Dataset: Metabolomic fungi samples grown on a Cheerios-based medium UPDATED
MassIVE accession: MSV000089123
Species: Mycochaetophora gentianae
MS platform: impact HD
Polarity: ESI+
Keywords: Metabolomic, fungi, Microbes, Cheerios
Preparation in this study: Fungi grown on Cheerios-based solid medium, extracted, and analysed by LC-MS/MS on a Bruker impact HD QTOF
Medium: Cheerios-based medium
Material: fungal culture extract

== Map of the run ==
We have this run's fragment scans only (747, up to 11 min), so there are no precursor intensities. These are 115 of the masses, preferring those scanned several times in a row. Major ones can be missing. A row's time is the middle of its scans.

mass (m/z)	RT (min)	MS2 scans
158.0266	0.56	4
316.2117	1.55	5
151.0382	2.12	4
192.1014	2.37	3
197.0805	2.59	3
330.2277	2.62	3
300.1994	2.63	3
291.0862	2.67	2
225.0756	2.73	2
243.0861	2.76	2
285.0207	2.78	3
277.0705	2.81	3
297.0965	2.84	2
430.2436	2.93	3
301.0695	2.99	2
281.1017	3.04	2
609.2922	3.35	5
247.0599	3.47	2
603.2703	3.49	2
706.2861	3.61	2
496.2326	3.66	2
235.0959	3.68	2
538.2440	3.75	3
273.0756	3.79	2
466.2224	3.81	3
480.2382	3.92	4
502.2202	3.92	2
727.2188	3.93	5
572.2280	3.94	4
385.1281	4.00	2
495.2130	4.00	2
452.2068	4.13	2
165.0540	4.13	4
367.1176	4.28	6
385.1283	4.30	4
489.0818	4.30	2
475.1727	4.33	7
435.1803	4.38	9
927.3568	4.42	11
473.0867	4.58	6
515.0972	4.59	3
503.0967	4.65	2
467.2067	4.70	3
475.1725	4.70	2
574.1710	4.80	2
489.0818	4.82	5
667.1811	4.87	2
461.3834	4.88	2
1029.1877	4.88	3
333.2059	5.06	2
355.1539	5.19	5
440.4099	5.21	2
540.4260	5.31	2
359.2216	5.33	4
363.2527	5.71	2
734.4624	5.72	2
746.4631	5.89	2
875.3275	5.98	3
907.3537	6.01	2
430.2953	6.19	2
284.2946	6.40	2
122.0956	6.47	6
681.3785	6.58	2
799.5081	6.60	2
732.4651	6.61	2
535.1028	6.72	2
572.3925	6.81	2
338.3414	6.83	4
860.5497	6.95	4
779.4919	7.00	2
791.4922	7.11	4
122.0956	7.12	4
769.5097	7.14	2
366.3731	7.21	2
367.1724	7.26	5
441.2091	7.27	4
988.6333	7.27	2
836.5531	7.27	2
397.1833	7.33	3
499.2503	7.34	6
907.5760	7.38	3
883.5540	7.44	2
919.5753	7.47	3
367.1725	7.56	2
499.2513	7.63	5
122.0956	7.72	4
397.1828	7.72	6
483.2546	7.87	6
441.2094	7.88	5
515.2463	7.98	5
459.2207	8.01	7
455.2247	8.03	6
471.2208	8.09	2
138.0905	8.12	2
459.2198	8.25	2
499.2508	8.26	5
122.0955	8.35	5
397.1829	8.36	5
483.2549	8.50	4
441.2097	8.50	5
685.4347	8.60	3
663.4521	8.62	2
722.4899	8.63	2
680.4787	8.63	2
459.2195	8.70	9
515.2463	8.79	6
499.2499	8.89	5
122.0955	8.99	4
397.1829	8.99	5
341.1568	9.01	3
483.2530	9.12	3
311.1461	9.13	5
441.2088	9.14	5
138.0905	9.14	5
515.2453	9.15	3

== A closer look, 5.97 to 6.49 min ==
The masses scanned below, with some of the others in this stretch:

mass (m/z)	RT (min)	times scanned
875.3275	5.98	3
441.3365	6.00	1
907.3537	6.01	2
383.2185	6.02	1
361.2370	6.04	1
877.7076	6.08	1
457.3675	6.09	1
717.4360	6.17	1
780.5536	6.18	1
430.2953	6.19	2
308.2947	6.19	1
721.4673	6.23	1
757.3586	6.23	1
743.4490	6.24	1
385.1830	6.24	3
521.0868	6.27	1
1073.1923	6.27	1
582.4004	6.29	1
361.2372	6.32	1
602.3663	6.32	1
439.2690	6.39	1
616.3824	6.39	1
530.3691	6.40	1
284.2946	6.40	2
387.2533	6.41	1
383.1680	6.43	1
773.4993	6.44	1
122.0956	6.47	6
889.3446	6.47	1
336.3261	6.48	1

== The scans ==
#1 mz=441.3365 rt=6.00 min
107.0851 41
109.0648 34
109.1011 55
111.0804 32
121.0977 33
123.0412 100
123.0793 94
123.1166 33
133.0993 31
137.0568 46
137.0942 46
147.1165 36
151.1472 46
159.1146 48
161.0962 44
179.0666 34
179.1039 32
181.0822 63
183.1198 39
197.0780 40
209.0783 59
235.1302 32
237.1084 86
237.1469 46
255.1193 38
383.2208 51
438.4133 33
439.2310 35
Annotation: Ion formula probably C29H45O3+. Some main peaks are unassigned, so the spectrum may be mixed.

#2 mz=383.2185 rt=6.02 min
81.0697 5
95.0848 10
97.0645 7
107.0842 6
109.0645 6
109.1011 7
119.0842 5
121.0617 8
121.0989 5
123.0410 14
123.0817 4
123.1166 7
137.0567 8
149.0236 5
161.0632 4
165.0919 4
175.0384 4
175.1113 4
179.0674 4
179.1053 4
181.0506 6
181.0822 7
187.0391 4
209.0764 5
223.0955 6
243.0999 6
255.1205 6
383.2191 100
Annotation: Ion formula probably C22H32NaO4+.
Fragment ions: m/z 81.0697 C6H9+; m/z 95.0848 C7H11+; m/z 97.0645 C6H9O+; m/z 107.0842 C8H11+; m/z 109.0645 C7H9O+; m/z 109.1011 C8H13+; m/z 119.0842 C9H11+; m/z 121.0617 C6H10NaO+; m/z 123.1166 C9H15+; m/z 137.0567 C6H10NaO2+; m/z 149.0236 C8H5O3+; m/z 175.0384 C10H7O3+; m/z 175.1113 C12H15O+; m/z 179.0674 C8H12NaO3+; m/z 179.1053 C11H15O2+; m/z 181.0822 C8H14NaO3+; m/z 187.0391 C11H7O3+; m/z 223.0955 C12H15O4+ (loss of C10H17Na); m/z 243.0999 C15H15O3+; m/z 383.2191 precursor

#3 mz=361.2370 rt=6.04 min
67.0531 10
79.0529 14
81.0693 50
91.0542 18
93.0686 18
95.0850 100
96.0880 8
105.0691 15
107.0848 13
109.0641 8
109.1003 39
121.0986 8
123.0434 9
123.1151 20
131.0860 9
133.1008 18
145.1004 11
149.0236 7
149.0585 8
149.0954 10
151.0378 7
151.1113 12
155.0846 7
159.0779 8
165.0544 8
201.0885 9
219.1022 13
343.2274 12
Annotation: The ion is C22H33O4+.
Fragment ions: m/z 67.0531 C5H7+; m/z 81.0693 C6H9+; m/z 91.0542 C7H7+; m/z 95.0850 C7H11+; m/z 105.0691 C8H9+; m/z 107.0848 C8H11+; m/z 109.0641 C7H9O+; m/z 109.1003 C8H13+; m/z 131.0860 C10H11+; m/z 133.1008 C10H13+; m/z 145.1004 C11H13+; m/z 149.0236 C8H5O3+; m/z 149.0585 C9H9O2+; m/z 149.0954 C10H13O+; m/z 151.0378 C8H7O3+; m/z 151.1113 C10H15O+; m/z 155.0846 C12H11+; m/z 165.0544 C9H9O3+ (loss of C13H24O)

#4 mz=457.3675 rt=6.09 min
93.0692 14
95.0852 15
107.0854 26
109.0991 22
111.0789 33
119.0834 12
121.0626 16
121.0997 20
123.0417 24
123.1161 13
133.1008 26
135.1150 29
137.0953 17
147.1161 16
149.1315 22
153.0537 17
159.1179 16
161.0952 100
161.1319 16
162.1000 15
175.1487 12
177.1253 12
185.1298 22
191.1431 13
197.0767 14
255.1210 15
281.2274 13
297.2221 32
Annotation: The ion is C30H49O3+.

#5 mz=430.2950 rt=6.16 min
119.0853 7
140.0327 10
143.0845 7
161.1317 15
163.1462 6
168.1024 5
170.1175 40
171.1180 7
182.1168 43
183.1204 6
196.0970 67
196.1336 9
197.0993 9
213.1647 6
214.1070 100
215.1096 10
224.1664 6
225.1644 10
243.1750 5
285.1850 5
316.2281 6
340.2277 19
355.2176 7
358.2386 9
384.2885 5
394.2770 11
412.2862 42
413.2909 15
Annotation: Level 2: C26H39NO4 | [M+H]+ | C1(C)(C2C=CC3CC(C)CC(C)C3C2C(=O)c2c(O)c(C(C)CC)n(C)c2O)OC1C.
Fragment ions: m/z 119.0853 C9H11+; m/z 143.0845 C11H11+; m/z 161.1317 C12H17+; m/z 170.1175 C9H16NO2+; m/z 182.1168 C10H16NO2+; m/z 196.0970 C10H14NO3+; m/z 214.1070 C10H16NO4+; m/z 285.1850 C19H25O2+ (loss of C7H15NO2); m/z 384.2885 C25H38NO2+ (loss of CH2O2)

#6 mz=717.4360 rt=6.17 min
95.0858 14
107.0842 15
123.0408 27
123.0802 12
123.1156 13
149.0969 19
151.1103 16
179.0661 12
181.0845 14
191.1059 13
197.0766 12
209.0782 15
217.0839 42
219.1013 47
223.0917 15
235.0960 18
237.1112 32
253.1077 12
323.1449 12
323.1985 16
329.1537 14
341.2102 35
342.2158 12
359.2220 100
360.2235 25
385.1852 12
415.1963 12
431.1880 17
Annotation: The ion at 359.2220 would be the monomer if this is a proton-bound dimer. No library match. Formula: undetermined. Low-mass fragments fit 95.0858 C7H11+.

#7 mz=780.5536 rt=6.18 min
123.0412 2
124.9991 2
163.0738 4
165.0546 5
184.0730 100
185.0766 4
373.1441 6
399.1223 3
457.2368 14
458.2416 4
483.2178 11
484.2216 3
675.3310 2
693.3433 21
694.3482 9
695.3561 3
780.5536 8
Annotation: phosphatidylcholine; PC 36:5; C44H78NO8P; [M+H]+. Sum composition; the individual chains are not resolved.
Fragment ions: m/z 165.0546 C9H9O3+; m/z 184.0730 C5H15NO4P+; m/z 780.5536 precursor

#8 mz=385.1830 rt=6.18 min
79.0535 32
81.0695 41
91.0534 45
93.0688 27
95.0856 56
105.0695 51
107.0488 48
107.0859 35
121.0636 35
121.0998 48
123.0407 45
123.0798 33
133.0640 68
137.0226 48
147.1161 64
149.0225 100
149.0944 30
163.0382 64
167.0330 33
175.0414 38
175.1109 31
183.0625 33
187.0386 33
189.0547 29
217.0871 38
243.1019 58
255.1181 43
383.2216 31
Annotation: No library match. Formula: undetermined. Low-mass fragments fit 147.1161 C11H15+, 107.0859 C8H11+, 107.0488 C7H7O+, 105.0695 C8H9+, 95.0856 C7H11+, 91.0534 C7H7+, 81.0695 C6H9+, 79.0535 C6H7+. Possible markers: 91.0534 (benzyl or tropylium).

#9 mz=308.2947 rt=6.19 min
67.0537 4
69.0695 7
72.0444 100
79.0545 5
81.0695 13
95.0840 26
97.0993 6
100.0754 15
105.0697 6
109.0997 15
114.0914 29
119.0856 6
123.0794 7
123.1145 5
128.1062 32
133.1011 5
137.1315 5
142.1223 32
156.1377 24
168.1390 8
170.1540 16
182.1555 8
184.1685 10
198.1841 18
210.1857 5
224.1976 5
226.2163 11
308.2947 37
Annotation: Tentatively the lipid FA 18:2 amide of dimethylamine (C20H37NO, [M+H]+).
Fragment ions: m/z 67.0537 C5H7+; m/z 69.0695 C5H9+; m/z 72.0444 C3H6NO+; m/z 79.0545 C6H7+; m/z 81.0695 C6H9+; m/z 100.0754 C5H10NO+; m/z 105.0697 C8H9+; m/z 114.0914 C6H12NO+ (loss of C14H26); m/z 119.0856 C9H11+; m/z 128.1062 C7H14NO+ (loss of C13H24); m/z 133.1011 C10H13+; m/z 137.1315 C10H17+ (loss of C10H21NO); m/z 142.1223 C8H16NO+ (loss of C12H22); m/z 156.1377 C9H18NO+ (loss of C11H20); m/z 170.1540 C10H20NO+ (loss of C10H18); m/z 184.1685 C11H22NO+ (loss of C9H16); m/z 198.1841 C12H24NO+ (loss of C8H14); m/z 226.2163 C14H28NO+ (loss of C6H10); m/z 308.2947 precursor

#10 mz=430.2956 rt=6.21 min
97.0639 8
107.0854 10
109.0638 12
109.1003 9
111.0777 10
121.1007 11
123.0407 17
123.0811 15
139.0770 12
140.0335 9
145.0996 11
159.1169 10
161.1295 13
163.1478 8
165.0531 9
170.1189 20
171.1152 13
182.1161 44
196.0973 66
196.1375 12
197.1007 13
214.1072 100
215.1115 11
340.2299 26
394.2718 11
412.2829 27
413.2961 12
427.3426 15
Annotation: Ion formula probably C26H40NO4+. A better scan would help confirm this.

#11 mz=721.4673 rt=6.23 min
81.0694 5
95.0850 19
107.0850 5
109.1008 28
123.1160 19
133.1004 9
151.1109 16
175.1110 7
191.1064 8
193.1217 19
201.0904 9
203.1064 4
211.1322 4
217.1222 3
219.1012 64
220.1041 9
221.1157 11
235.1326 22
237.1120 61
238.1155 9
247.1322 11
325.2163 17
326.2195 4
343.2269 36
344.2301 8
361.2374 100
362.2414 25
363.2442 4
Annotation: Ion formula probably C44H65O8+.
Fragment ions: m/z 81.0694 C6H9+; m/z 95.0850 C7H11+; m/z 107.0850 C8H11+; m/z 109.1008 C8H13+; m/z 123.1160 C9H15+; m/z 133.1004 C10H13+; m/z 151.1109 C10H15O+; m/z 175.1110 C12H15O+; m/z 191.1064 C12H15O2+; m/z 193.1217 C12H17O2+; m/z 201.0904 C13H13O2+; m/z 219.1012 C13H15O3+; m/z 221.1157 C13H17O3+; m/z 235.1326 C14H19O3+; m/z 237.1120 C13H17O4+; m/z 247.1322 C15H19O3+; m/z 325.2163 C22H29O2+; m/z 343.2269 C22H31O3+; m/z 361.2374 C22H33O4+

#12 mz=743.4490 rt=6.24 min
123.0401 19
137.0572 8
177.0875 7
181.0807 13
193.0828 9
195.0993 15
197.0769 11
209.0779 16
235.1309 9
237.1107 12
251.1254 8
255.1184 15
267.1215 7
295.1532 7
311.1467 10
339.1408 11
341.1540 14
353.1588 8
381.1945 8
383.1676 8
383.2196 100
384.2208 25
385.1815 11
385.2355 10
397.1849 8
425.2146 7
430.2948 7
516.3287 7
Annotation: Ion formula probably C44H64NaO8+. This ion alone may not settle the call.
Fragment ions: m/z 137.0572 C6H10NaO2+; m/z 177.0875 C9H14NaO2+; m/z 193.0828 C9H14NaO3+; m/z 195.0993 C9H16NaO3+; m/z 197.0769 C8H14NaO4+; m/z 209.0779 C9H14NaO4+; m/z 237.1107 C13H17O4+; m/z 251.1254 C12H20NaO4+; m/z 255.1184 C11H20NaO5+; m/z 267.1215 C14H19O5+; m/z 295.1532 C16H23O5+; m/z 339.1408 C15H24NaO7+; m/z 341.1540 C24H21O2+; m/z 353.1588 C18H25O7+; m/z 385.1815 C17H30NaO8+; m/z 385.2355 C24H33O4+; m/z 397.1849 C20H29O8+

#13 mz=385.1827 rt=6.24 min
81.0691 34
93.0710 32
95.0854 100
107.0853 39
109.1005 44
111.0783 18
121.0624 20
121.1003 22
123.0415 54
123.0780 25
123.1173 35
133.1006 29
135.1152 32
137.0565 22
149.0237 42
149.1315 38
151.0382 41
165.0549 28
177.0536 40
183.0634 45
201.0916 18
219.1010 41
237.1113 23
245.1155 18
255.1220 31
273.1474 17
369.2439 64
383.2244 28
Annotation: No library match. Formula: undetermined. Low-mass fragments fit 149.1315 C11H17+, 133.1006 C10H13+, 121.1003 C9H13+, 109.1005 C8H13+, 107.0853 C8H11+, 95.0854 C7H11+, 81.0691 C6H9+.

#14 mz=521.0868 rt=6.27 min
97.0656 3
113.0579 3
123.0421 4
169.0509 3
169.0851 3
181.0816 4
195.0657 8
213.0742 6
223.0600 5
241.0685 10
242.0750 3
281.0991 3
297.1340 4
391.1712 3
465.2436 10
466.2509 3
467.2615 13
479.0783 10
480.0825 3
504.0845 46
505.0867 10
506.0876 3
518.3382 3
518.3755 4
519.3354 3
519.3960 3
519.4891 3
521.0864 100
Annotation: Ion formula probably C30H17O9+.

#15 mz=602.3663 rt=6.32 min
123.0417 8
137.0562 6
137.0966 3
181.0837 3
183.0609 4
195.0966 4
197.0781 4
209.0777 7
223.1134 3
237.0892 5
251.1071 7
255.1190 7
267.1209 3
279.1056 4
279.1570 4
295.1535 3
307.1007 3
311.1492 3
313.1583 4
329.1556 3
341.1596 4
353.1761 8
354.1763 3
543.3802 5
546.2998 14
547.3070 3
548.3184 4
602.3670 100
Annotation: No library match. Formula: undetermined.

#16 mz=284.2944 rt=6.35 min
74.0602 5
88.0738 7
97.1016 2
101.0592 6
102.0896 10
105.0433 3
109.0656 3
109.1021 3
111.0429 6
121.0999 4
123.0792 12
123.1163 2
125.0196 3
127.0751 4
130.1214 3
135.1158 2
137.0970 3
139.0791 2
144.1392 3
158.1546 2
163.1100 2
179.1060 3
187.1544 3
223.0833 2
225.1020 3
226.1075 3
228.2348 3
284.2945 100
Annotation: Ion formula probably C18H38NO+.

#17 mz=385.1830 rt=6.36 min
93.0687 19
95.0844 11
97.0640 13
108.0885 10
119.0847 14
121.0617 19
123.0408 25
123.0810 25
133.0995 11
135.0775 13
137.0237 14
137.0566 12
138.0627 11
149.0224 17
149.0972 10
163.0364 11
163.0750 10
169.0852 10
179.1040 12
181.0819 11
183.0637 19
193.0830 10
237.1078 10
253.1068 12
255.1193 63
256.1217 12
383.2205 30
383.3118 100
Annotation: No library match. Formula: undetermined. Low-mass fragments fit 119.0847 C9H11+.

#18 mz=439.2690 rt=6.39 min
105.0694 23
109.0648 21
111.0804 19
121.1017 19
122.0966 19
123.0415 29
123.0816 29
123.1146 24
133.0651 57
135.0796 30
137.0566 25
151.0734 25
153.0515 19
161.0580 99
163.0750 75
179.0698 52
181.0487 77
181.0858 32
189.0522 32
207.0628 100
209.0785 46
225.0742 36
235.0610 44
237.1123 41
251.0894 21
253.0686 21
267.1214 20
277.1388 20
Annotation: Ion C24H39O7+, likely [M+H]+ of C24H38O7; structure open.

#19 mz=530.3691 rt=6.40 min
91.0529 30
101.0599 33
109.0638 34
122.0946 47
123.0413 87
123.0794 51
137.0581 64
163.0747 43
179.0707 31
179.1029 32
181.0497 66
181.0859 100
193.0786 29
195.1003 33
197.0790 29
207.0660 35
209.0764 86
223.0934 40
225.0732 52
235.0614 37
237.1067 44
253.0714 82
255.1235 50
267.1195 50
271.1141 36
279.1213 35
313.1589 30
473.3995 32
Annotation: Ion formula probably C28H52NO8+. A better scan would help confirm this.

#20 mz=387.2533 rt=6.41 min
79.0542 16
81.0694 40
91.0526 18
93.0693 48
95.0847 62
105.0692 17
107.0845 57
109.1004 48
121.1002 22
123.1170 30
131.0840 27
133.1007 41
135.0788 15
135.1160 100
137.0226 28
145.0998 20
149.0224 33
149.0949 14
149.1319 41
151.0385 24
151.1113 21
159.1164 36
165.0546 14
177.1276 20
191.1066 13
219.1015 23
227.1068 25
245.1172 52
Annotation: Ion C24H35O4+, likely [M+H]+ of C24H34O4; structure open.
Fragment ions: m/z 79.0542 C6H7+; m/z 81.0694 C6H9+; m/z 93.0693 C7H9+; m/z 95.0847 C7H11+; m/z 105.0692 C8H9+; m/z 107.0845 C8H11+; m/z 109.1004 C8H13+; m/z 121.1002 C9H13+; m/z 123.1170 C9H15+; m/z 133.1007 C10H13+; m/z 135.1160 C10H15+; m/z 137.0226 C7H5O3+; m/z 145.0998 C11H13+; m/z 149.0224 C8H5O3+; m/z 149.0949 C10H13O+; m/z 149.1319 C11H17+; m/z 151.0385 C8H7O3+; m/z 151.1113 C10H15O+; m/z 159.1164 C12H15+; m/z 165.0546 C9H9O3+; m/z 177.1276 C12H17O+; m/z 191.1066 C12H15O2+ (loss of C12H20O2); m/z 219.1015 C13H15O3+ (loss of C11H20O); m/z 227.1068 C15H15O2+ (loss of C9H20O2); m/z 245.1172 C15H17O3+ (loss of C9H18O)
Chance of each structure for C24H34O4 [M+H]+: Bufalin, CC12CCC(O)CC1CCC1C2CCC2(C)C(c3ccc(=O)oc3)CCC12O, p=0.27; Macrolactin N, CC1CCCC=CCCC(=O)CCCC=CC=CC(O)CC=CC=CC(=O)O1, p=0.05; other, p=0.68

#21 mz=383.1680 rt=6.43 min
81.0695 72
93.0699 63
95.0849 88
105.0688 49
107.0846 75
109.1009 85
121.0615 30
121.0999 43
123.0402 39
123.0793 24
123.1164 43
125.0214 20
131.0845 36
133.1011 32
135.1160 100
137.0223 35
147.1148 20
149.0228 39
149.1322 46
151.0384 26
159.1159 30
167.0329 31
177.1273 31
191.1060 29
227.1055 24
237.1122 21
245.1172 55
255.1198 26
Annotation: Ion formula probably C19H27O8+. The call may need more than this one scan.
Fragment ions: m/z 81.0695 C6H9+; m/z 93.0699 C7H9+; m/z 95.0849 C7H11+; m/z 105.0688 C8H9+; m/z 107.0846 C8H11+; m/z 109.1009 C8H13+; m/z 121.0999 C9H13+; m/z 123.1164 C9H15+; m/z 131.0845 C10H11+; m/z 133.1011 C10H13+; m/z 135.1160 C10H15+; m/z 137.0223 C7H5O3+; m/z 149.0228 C8H5O3+; m/z 149.1322 C11H17+; m/z 151.0384 C8H7O3+; m/z 159.1159 C12H15+; m/z 167.0329 C8H7O4+; m/z 177.1273 C12H17O+; m/z 191.1060 C12H15O2+ (loss of C7H12O6); m/z 237.1122 C13H17O4+ (loss of C6H10O4); m/z 245.1172 C15H17O3+ (loss of C4H10O5)

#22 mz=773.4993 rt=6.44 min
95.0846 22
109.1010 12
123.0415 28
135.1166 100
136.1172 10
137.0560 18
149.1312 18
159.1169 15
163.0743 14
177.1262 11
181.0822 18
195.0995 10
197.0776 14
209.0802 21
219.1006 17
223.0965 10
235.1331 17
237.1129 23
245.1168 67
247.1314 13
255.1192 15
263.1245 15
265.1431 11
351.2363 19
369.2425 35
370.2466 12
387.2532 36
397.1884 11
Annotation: Comes out with scan 20, and the two masses fit one molecule, C24H34O4, as [M+H]+ there and [2M+H]+ here. Going by this scan only: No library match. Formula: undetermined. Low-mass fragments fit 159.1169 C12H15+, 135.1166 C10H15+, 109.1010 C8H13+, 95.0846 C7H11+.

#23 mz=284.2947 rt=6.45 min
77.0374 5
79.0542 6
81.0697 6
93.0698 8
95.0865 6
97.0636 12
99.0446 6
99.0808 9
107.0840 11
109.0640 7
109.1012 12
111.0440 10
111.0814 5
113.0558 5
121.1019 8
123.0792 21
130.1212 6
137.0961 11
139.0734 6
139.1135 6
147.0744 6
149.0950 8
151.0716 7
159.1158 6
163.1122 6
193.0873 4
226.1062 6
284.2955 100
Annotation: Ion formula probably C18H38NO+.

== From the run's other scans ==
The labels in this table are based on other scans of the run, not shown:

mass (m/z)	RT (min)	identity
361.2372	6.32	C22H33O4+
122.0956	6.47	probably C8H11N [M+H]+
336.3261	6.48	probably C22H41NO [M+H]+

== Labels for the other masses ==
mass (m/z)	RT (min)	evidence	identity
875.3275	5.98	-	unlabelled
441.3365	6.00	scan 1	tentatively C29H45O3+ (the spectrum may be mixed)
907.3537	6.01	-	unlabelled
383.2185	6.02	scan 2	tentatively C22H32NaO4+
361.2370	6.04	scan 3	C22H33O4+
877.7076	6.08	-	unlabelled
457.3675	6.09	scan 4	probably C30H49O3+
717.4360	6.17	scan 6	unlabelled
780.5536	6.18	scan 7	PC 36:5, C44H78NO8P [M+H]+
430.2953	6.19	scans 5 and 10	putatively CCC(C)c1c(O)c(C(=O)C2C3C(C)CC(C)CC3C=CC2C2(C)OC2C)c(O)n1C, C26H39NO4 [M+H]+
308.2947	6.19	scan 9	tentatively FA 18:2 amide of dimethylamine, C20H37NO [M+H]+
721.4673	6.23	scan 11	tentatively C44H65O8+
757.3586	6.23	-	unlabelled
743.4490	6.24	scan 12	tentatively C44H64NaO8+
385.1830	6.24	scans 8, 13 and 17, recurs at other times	unlabelled (perhaps background, or a peak's tail)
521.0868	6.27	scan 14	tentatively C30H17O9+
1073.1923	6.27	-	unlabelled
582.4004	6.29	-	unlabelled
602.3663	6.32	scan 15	unlabelled
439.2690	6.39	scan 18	probably C24H38O7 [M+H]+
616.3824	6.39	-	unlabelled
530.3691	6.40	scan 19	tentatively C28H52NO8+
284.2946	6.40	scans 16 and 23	tentatively C18H38NO+
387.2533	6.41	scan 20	probably C24H34O4 [M+H]+
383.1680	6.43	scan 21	tentatively C19H27O8+
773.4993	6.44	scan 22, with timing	probably [2M+H]+ of the molecule that gives 387.2533 (C24H34O4)
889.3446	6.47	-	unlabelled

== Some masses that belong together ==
- At 6.41 min, 2 masses probably come from one molecule, C24H34O4: 387.2533 [M+H]+ and 773.4993 [2M+H]+.